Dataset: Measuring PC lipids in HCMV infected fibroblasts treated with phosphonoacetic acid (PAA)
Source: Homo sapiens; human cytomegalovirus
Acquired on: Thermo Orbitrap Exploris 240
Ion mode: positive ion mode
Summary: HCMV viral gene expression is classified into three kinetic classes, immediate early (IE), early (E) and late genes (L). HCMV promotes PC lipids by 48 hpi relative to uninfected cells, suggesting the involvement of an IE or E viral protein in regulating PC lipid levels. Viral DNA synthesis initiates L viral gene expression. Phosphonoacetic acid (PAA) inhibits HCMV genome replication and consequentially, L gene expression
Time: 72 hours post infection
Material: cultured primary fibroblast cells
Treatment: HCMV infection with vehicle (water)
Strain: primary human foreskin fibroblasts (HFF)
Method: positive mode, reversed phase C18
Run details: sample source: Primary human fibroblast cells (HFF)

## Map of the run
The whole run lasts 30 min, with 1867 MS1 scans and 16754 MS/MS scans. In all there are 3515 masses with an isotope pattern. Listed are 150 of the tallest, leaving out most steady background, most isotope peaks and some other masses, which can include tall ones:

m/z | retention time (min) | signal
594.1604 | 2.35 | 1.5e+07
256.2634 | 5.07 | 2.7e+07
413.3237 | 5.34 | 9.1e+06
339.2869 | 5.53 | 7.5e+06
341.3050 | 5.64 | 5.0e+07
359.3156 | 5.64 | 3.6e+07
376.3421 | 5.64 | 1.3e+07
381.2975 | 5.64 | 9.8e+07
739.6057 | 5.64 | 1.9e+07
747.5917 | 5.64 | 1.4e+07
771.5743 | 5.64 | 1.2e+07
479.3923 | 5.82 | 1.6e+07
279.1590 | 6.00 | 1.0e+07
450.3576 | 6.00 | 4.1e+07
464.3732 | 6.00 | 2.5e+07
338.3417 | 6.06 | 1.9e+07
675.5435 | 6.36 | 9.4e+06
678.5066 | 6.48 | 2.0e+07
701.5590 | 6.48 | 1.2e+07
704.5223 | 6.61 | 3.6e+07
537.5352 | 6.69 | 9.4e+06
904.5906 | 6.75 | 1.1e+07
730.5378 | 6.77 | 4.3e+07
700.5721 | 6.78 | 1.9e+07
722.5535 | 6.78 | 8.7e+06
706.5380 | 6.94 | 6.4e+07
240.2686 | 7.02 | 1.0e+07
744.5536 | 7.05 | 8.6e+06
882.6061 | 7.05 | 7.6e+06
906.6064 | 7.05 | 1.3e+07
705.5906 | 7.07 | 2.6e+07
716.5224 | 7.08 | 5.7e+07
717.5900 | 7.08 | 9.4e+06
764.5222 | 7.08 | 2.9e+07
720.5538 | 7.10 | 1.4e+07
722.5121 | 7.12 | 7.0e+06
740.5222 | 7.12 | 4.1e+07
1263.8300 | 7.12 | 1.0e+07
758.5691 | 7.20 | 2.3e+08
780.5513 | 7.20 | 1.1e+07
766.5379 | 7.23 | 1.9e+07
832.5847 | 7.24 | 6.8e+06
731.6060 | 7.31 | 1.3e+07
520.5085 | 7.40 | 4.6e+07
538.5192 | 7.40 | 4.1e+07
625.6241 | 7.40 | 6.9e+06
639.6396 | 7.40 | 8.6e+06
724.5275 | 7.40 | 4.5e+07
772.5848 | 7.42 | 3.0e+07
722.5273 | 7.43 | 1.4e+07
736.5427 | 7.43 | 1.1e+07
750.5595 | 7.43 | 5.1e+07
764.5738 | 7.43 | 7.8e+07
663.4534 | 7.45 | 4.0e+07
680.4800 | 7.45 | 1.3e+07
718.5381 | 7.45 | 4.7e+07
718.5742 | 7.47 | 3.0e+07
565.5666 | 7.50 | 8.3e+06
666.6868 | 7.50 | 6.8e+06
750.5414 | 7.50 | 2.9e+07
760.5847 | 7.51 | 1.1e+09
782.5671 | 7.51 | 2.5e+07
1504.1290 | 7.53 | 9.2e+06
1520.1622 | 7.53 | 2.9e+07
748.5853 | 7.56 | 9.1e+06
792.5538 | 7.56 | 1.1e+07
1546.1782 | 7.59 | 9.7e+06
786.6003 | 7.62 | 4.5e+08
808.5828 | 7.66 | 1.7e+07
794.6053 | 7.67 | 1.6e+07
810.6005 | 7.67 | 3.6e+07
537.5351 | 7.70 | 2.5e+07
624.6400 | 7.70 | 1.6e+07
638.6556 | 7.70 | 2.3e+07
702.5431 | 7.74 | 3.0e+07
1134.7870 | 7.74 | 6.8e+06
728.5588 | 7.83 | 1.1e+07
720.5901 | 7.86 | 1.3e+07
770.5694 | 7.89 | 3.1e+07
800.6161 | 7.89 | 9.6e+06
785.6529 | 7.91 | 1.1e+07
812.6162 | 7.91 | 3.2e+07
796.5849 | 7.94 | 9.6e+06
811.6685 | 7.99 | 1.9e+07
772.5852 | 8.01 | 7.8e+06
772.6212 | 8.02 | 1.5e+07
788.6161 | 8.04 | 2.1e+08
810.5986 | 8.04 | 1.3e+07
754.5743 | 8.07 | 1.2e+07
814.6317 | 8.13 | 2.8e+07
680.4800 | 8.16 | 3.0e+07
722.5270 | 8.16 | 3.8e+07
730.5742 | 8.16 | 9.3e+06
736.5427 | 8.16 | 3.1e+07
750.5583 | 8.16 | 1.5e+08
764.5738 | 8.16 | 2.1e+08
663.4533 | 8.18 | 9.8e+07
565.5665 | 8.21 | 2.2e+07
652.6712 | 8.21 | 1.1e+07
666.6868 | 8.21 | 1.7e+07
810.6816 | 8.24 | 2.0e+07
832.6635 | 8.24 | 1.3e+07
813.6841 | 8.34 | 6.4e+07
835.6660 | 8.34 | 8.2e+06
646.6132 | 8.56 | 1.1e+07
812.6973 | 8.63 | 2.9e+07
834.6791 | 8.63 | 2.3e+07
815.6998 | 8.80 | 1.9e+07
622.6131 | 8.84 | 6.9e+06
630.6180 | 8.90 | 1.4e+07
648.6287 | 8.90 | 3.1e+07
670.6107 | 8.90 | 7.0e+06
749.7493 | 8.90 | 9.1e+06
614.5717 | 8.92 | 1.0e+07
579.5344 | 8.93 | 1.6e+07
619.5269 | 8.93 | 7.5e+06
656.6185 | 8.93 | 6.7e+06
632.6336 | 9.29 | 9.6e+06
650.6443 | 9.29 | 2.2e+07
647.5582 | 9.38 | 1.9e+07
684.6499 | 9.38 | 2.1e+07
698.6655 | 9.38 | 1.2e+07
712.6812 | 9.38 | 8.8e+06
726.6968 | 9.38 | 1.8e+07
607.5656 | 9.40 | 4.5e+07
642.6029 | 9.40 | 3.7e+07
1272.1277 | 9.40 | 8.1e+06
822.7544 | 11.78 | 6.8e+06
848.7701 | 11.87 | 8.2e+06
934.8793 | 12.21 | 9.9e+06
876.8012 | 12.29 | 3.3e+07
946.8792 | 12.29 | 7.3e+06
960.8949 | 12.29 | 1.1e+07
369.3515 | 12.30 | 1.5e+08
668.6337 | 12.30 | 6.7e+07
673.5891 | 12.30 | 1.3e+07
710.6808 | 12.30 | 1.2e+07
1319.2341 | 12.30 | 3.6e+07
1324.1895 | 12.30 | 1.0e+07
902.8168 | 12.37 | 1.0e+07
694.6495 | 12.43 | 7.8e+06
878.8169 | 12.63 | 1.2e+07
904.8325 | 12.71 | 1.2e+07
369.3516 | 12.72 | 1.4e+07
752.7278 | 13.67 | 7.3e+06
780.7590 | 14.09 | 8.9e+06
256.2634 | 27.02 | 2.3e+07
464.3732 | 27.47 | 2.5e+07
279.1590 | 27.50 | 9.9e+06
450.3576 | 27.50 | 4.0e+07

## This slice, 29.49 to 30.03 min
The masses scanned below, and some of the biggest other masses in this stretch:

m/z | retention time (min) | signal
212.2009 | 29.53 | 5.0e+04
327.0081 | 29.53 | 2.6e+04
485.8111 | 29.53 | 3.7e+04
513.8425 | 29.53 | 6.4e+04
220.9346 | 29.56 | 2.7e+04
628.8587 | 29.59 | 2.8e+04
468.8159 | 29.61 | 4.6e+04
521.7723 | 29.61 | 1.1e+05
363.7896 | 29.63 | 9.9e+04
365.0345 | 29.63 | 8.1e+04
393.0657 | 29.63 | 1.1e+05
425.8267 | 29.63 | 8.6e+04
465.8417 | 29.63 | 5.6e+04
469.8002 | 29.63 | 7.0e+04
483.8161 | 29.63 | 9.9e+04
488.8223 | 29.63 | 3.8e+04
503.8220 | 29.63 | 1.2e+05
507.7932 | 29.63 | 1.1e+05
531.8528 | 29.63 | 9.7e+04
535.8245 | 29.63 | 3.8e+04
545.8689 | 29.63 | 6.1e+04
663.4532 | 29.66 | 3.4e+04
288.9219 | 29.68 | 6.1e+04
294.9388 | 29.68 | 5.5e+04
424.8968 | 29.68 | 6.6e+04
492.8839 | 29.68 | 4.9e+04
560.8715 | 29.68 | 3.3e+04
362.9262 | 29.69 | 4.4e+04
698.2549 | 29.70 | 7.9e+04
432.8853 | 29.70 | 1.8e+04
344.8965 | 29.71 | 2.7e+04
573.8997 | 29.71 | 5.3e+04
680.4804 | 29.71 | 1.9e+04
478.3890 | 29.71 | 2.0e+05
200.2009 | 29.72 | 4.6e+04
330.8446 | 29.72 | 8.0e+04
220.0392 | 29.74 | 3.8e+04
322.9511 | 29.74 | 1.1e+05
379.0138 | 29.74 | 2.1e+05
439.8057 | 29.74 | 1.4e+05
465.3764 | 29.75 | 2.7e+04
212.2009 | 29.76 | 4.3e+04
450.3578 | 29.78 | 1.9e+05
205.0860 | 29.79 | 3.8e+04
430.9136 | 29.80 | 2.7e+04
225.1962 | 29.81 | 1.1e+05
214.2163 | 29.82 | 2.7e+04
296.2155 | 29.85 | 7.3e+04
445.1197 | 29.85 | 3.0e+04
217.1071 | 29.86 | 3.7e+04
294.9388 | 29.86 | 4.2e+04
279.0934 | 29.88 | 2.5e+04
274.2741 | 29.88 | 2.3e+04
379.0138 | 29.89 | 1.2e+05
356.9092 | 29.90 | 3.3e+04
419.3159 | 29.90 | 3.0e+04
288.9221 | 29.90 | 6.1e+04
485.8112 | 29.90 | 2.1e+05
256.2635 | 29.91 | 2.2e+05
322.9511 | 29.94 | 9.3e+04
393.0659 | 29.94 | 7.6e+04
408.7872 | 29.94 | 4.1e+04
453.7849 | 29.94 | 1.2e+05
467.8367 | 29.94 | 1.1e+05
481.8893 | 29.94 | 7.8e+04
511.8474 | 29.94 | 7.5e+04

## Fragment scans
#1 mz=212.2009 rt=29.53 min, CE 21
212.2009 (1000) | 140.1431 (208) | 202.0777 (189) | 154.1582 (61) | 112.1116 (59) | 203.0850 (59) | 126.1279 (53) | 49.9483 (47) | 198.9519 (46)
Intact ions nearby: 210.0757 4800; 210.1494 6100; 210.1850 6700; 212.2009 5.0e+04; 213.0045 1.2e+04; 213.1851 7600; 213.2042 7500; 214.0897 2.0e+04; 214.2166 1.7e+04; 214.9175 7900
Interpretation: Ion formula C13H26NO+; adduct and structure open. Confidence 0.99.
Annotated peaks: m/z 112.1116 C7H14N+; m/z 126.1279 C8H16N+ (C5H10O lost); m/z 140.1431 C9H18N+ (C4H8O lost); m/z 154.1582 C10H20N+ (C3H6O lost); m/z 212.2009 C13H26NO+ precursor

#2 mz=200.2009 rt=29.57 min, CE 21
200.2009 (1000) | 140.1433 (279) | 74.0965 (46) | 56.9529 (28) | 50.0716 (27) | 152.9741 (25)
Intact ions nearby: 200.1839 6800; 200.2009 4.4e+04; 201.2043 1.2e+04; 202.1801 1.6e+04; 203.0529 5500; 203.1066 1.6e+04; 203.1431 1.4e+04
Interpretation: Ion formula C12H26NO+; adduct and structure open. Confidence 0.98.
Annotated peaks: m/z 74.0965 C4H12N+; m/z 140.1433 C9H18N+ (C3H8O lost); m/z 200.2009 C12H26NO+ precursor

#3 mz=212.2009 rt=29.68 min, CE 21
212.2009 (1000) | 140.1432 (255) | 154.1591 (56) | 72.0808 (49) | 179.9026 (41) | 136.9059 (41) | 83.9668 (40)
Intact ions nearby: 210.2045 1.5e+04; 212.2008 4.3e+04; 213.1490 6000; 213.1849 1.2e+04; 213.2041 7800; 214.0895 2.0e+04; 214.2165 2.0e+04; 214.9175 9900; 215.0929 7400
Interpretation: Ion formula C13H26NO+; adduct and structure open. Confidence 1.00.
Annotated peaks: m/z 72.0808 C4H10N+; m/z 140.1432 C9H18N+ (C4H8O lost); m/z 154.1591 C10H20N+ (C3H6O lost); m/z 212.2009 C13H26NO+ precursor

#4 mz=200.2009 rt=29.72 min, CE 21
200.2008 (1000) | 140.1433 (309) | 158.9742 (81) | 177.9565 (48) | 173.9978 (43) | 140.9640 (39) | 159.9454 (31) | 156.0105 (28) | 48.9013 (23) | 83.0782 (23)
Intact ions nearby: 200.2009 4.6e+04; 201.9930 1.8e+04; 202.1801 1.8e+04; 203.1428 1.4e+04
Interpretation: Likely formula C12H25NO ([M+H]+, ion C12H26NO+). Confidence 0.96.
Annotated peaks: m/z 140.1433 C9H18N+ (C3H8O lost); m/z 200.2008 C12H26NO+ precursor

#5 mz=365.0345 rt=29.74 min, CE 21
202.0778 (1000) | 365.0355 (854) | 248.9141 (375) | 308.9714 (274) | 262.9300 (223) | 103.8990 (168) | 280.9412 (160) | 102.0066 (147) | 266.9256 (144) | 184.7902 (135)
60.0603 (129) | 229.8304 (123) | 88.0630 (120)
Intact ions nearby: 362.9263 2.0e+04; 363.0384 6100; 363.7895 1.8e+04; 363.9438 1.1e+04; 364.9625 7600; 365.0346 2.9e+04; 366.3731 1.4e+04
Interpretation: Reads as inorganic or metal-containing ion. Confidence 0.65.

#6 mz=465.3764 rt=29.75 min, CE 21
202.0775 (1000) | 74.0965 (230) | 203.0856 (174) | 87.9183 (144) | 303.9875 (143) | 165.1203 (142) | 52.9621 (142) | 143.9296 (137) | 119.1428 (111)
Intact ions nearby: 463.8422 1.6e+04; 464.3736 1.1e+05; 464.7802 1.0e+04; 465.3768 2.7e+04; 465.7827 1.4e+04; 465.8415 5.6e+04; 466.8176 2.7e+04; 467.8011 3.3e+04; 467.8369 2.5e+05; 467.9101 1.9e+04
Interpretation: Best ion formula, uncertain: C28H50NO4+. The selected precursor is its M+1 isotope peak. The spectrum may be mixed.

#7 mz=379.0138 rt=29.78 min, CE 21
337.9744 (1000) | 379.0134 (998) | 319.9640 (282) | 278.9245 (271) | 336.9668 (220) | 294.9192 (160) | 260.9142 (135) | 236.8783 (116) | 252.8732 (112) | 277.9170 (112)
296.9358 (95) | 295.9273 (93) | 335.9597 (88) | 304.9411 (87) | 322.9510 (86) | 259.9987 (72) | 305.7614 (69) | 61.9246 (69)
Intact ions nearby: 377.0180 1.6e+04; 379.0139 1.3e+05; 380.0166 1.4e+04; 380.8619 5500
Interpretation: Reads as inorganic or metal-containing ion. Confidence 0.80.

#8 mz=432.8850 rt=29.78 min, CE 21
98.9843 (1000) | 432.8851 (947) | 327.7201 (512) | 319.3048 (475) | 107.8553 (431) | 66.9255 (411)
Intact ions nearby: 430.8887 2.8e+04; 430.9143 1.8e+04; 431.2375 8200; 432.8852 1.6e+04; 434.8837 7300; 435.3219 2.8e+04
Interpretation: Reads as inorganic or metal-containing ion. Confidence 0.65.

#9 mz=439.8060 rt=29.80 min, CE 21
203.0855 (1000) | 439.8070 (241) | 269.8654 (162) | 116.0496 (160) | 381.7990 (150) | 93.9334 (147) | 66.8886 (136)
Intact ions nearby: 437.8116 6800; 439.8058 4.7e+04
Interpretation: Reads as inorganic or metal-containing ion. This scan alone may not settle the call. Confidence 0.78.

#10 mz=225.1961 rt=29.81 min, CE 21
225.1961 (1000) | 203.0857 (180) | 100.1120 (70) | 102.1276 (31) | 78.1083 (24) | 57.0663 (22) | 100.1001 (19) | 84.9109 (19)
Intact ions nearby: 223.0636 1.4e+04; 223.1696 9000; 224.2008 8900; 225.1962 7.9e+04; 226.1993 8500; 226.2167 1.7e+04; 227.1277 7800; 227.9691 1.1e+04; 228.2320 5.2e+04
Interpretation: Best ion formula, uncertain: C13H25N2O+.

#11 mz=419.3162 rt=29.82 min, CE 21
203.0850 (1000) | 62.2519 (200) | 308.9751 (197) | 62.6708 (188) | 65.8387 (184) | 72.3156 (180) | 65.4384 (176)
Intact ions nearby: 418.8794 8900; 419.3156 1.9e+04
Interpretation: Best ion formula, uncertain: C26H43O4+. This scan alone may not settle the call. Some main peaks are unassigned, so the spectrum may be mixed.

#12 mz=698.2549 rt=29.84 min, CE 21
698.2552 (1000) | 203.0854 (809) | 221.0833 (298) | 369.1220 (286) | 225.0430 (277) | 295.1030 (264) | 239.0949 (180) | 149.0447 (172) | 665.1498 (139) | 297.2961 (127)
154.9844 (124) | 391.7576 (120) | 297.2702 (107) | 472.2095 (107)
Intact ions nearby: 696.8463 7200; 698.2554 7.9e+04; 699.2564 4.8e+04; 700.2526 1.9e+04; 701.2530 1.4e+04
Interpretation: Reads as siloxane background ion. This scan alone may not settle the call. Confidence 0.93.

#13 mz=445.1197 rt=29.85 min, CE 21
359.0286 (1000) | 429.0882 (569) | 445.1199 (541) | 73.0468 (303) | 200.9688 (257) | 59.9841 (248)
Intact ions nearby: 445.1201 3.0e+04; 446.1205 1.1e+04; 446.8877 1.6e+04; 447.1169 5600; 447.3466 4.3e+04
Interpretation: Reads as siloxane background ion. This scan alone may not settle the call. Confidence 0.93.

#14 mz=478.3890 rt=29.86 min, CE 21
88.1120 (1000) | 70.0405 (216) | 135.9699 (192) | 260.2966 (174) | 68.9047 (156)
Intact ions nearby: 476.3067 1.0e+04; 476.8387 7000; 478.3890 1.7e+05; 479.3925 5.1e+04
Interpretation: Best ion formula, uncertain: C29H52NO4+. Confidence 0.89.
Annotated peaks: m/z 88.1120 C5H14N+

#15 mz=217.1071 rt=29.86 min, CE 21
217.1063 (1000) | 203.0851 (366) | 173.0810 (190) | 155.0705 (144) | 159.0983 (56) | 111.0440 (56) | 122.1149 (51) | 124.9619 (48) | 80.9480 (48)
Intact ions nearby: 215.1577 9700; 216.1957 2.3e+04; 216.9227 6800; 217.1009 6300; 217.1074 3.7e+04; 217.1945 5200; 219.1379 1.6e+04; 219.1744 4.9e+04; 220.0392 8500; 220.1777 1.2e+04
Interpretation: Best ion formula, uncertain: C10H17O5+. The call may need more than this one scan.

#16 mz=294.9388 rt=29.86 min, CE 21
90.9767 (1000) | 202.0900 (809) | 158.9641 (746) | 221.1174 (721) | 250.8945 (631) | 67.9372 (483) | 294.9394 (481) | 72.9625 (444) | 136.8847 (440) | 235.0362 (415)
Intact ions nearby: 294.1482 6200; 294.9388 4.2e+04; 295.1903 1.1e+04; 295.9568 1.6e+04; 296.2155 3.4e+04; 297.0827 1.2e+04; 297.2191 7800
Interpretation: Reads as salt cluster ion. Confidence 0.65.

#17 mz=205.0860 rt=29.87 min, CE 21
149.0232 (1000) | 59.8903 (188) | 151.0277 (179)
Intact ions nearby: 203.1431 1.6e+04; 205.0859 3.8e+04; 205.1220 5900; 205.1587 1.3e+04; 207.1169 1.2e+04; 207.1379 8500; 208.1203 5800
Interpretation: Ion formula C12H13O3+; adduct and structure open. Confidence 0.92.
Chance of each structure for C12H14O4 [M+H-H2O]+: Monobutyl phthalate, CCCCOC(=O)c1ccccc1C(=O)O (11%); not listed (89%)
Annotated peaks: m/z 149.0232 C8H5O3+ (C4H8 lost)

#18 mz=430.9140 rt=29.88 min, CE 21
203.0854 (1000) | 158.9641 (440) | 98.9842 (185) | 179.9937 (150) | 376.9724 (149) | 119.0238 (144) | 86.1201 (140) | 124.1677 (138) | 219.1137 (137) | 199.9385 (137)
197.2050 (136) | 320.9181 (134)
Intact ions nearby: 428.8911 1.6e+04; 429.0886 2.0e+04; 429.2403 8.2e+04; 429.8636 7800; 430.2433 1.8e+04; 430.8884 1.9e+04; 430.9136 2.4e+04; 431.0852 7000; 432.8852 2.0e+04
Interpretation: Reads as salt cluster ion. Confidence 0.80. The spectrum may be mixed.

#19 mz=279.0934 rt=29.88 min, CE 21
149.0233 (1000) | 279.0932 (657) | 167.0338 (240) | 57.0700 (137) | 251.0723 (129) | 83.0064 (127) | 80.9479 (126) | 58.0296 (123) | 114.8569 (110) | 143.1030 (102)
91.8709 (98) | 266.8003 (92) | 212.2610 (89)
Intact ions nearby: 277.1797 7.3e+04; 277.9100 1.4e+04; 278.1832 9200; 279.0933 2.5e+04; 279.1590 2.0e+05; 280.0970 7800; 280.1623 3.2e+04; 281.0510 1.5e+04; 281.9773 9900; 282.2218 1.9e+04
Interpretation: Best ion formula, uncertain: C18H16OP+. The call may need more than this one scan. Some main peaks are unassigned, so the spectrum may be mixed. The spectrum may be mixed.

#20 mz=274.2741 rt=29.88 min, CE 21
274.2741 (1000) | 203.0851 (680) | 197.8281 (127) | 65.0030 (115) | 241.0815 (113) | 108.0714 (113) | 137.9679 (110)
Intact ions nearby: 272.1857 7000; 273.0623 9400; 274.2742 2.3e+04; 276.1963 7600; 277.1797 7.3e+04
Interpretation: Best ion formula, uncertain: C16H36NO2+. Some main peaks are unassigned, so the spectrum may be mixed.

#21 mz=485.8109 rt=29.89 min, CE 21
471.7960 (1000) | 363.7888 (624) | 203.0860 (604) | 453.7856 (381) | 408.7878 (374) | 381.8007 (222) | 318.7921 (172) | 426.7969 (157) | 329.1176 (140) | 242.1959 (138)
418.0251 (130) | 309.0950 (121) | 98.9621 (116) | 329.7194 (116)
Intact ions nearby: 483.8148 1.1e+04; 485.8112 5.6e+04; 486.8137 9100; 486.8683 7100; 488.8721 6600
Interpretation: Reads as inorganic or metal-containing ion. Confidence 0.80.

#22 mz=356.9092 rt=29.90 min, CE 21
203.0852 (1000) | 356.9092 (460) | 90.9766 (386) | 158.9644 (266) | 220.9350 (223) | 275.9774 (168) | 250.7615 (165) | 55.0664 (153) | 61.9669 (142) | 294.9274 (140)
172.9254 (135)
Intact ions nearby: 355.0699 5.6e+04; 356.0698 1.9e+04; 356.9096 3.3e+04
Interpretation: Reads as inorganic or metal-containing ion. Confidence 0.80.

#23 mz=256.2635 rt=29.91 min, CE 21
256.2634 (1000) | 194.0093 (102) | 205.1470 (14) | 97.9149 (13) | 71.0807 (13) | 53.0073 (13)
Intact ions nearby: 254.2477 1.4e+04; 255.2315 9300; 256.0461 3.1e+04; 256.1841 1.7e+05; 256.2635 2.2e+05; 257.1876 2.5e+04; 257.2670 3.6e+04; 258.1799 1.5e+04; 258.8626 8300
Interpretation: Best ion formula, uncertain: C16H34NO+.

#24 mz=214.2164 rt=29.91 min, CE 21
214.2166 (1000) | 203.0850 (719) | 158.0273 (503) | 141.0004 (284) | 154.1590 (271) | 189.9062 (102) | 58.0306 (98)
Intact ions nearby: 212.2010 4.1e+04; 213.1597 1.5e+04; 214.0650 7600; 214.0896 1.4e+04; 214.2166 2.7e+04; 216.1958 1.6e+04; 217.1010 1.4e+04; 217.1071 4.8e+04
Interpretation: Best ion formula, uncertain: C13H28NO+. The call may need more than this one scan.

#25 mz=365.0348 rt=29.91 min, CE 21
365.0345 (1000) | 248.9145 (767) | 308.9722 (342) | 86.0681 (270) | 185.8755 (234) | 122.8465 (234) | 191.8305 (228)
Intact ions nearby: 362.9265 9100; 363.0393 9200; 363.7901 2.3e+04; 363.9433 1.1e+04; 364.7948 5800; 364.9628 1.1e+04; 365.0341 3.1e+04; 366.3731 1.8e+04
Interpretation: Reads as inorganic or metal-containing ion. Confidence 0.65.

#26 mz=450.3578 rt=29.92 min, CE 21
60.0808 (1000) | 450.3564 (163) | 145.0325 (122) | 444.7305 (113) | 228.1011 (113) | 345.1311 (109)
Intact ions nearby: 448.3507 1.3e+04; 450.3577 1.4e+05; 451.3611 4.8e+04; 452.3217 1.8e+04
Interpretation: Best ion formula, uncertain: C27H48NO4+. This scan alone may not settle the call. Confidence 0.81.
Annotated peaks: m/z 60.0808 C3H10N+; m/z 450.3564 C27H48NO4+ precursor

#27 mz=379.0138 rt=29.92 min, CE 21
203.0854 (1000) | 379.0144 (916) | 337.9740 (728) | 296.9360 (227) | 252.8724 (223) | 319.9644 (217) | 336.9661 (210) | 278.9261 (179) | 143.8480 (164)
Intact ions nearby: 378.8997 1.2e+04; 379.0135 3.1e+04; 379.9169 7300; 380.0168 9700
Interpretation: Reads as inorganic or metal-containing ion. Confidence 0.80.

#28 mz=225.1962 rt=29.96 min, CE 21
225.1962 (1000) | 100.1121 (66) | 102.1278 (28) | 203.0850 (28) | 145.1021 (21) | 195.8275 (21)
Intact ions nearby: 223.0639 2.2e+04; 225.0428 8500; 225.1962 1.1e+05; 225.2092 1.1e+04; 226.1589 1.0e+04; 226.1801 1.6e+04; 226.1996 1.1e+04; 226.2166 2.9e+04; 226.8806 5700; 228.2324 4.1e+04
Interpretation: Likely formula C13H24N2O ([M+H]+, ion C13H25N2O+). Confidence 0.78.
Chance of each structure for C13H24N2O [M+H]+: Dicyclohexylurea, O=C(NC1CCCCC1)NC1CCCCC1 (41%); not listed (59%)
Annotated peaks: m/z 100.1121 C6H14N+; m/z 102.1278 C6H16N+; m/z 225.1962 C13H25N2O+ precursor

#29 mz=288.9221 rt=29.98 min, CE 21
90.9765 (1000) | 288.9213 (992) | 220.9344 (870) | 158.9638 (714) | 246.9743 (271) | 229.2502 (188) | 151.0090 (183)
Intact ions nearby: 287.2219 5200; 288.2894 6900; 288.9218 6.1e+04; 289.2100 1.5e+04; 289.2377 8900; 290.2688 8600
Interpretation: Reads as inorganic or metal-containing ion. This scan alone may not settle the call. Confidence 0.78.

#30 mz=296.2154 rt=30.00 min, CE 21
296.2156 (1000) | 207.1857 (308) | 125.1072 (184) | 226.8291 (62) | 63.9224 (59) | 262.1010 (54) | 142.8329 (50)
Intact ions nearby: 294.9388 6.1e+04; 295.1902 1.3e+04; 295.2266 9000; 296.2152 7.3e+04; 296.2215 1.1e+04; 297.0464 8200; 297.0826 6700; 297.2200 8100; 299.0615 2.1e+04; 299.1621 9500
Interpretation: Formula candidates: C16H30N3S+, score 0.33. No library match.

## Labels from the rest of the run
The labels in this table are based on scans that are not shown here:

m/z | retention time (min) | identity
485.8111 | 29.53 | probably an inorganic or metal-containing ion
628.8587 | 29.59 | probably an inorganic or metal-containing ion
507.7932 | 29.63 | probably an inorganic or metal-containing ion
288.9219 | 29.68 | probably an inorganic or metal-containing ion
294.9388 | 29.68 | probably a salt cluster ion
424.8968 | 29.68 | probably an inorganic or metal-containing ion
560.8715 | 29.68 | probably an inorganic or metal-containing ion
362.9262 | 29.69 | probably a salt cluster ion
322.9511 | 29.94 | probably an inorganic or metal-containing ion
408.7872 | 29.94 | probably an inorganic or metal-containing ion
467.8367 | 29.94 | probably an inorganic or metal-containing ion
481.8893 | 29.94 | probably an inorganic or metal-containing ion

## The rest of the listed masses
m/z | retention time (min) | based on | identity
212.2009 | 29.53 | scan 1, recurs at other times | C13H26NO+ (perhaps background, or a peak's tail)
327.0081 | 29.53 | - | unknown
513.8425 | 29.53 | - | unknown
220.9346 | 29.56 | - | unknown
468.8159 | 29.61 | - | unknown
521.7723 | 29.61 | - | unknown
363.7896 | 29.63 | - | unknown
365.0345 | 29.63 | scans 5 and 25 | probably an inorganic or metal-containing ion
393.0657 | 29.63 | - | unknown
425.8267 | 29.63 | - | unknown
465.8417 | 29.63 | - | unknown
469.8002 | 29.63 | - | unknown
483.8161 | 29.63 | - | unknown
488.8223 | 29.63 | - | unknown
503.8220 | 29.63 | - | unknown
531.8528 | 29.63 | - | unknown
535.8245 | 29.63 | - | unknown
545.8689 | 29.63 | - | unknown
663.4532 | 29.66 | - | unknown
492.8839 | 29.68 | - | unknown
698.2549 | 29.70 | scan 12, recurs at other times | probably a siloxane background ion (perhaps background, or a peak's tail)
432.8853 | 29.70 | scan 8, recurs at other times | probably an inorganic or metal-containing ion (perhaps background, or a peak's tail)
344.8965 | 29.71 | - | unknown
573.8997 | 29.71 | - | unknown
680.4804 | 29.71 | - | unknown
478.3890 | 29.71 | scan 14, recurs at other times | tentatively C29H52NO4+ (perhaps background, or a peak's tail)
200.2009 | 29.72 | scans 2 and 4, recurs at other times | probably C12H25NO [M+H]+ (perhaps background, or a peak's tail)
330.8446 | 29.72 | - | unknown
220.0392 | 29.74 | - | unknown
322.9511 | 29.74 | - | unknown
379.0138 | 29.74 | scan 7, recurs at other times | probably an inorganic or metal-containing ion (perhaps background, or a peak's tail)
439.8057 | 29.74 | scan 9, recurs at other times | probably an inorganic or metal-containing ion (perhaps background, or a peak's tail)
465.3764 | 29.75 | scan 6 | perhaps an isotope peak of C28H50NO4+
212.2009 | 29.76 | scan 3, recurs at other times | C13H26NO+ (perhaps background, or a peak's tail)
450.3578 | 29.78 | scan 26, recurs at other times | tentatively C27H48NO4+ (perhaps background, or a peak's tail)
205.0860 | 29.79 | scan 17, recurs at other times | C12H13O3+ (perhaps background, or a peak's tail)
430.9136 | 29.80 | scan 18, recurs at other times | probably a salt cluster ion (perhaps background, or a peak's tail)
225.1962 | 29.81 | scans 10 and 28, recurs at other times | probably C13H24N2O [M+H]+ (perhaps background, or a peak's tail)
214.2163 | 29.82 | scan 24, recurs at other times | tentatively C13H28NO+ (perhaps background, or a peak's tail)
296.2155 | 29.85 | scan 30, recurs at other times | unknown (perhaps background, or a peak's tail)
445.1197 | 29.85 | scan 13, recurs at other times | probably a siloxane background ion (perhaps background, or a peak's tail)
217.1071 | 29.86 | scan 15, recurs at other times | tentatively C10H17O5+ (perhaps background, or a peak's tail)
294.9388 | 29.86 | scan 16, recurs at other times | probably a salt cluster ion (perhaps background, or a peak's tail)
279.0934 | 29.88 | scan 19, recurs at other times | tentatively C18H16OP+ (the spectrum may be mixed) (perhaps background, or a peak's tail)
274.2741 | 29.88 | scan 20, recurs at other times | tentatively C16H36NO2+ (the spectrum may be mixed) (perhaps background, or a peak's tail)
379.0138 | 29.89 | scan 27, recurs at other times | probably an inorganic or metal-containing ion (perhaps background, or a peak's tail)
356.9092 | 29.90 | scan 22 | probably an inorganic or metal-containing ion
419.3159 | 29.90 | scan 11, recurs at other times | tentatively C26H43O4+ (the spectrum may be mixed) (perhaps background, or a peak's tail)
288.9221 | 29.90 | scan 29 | probably an inorganic or metal-containing ion
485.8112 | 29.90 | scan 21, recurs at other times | probably an inorganic or metal-containing ion (perhaps background, or a peak's tail)
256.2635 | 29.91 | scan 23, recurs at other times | tentatively C16H34NO+ (perhaps background, or a peak's tail)
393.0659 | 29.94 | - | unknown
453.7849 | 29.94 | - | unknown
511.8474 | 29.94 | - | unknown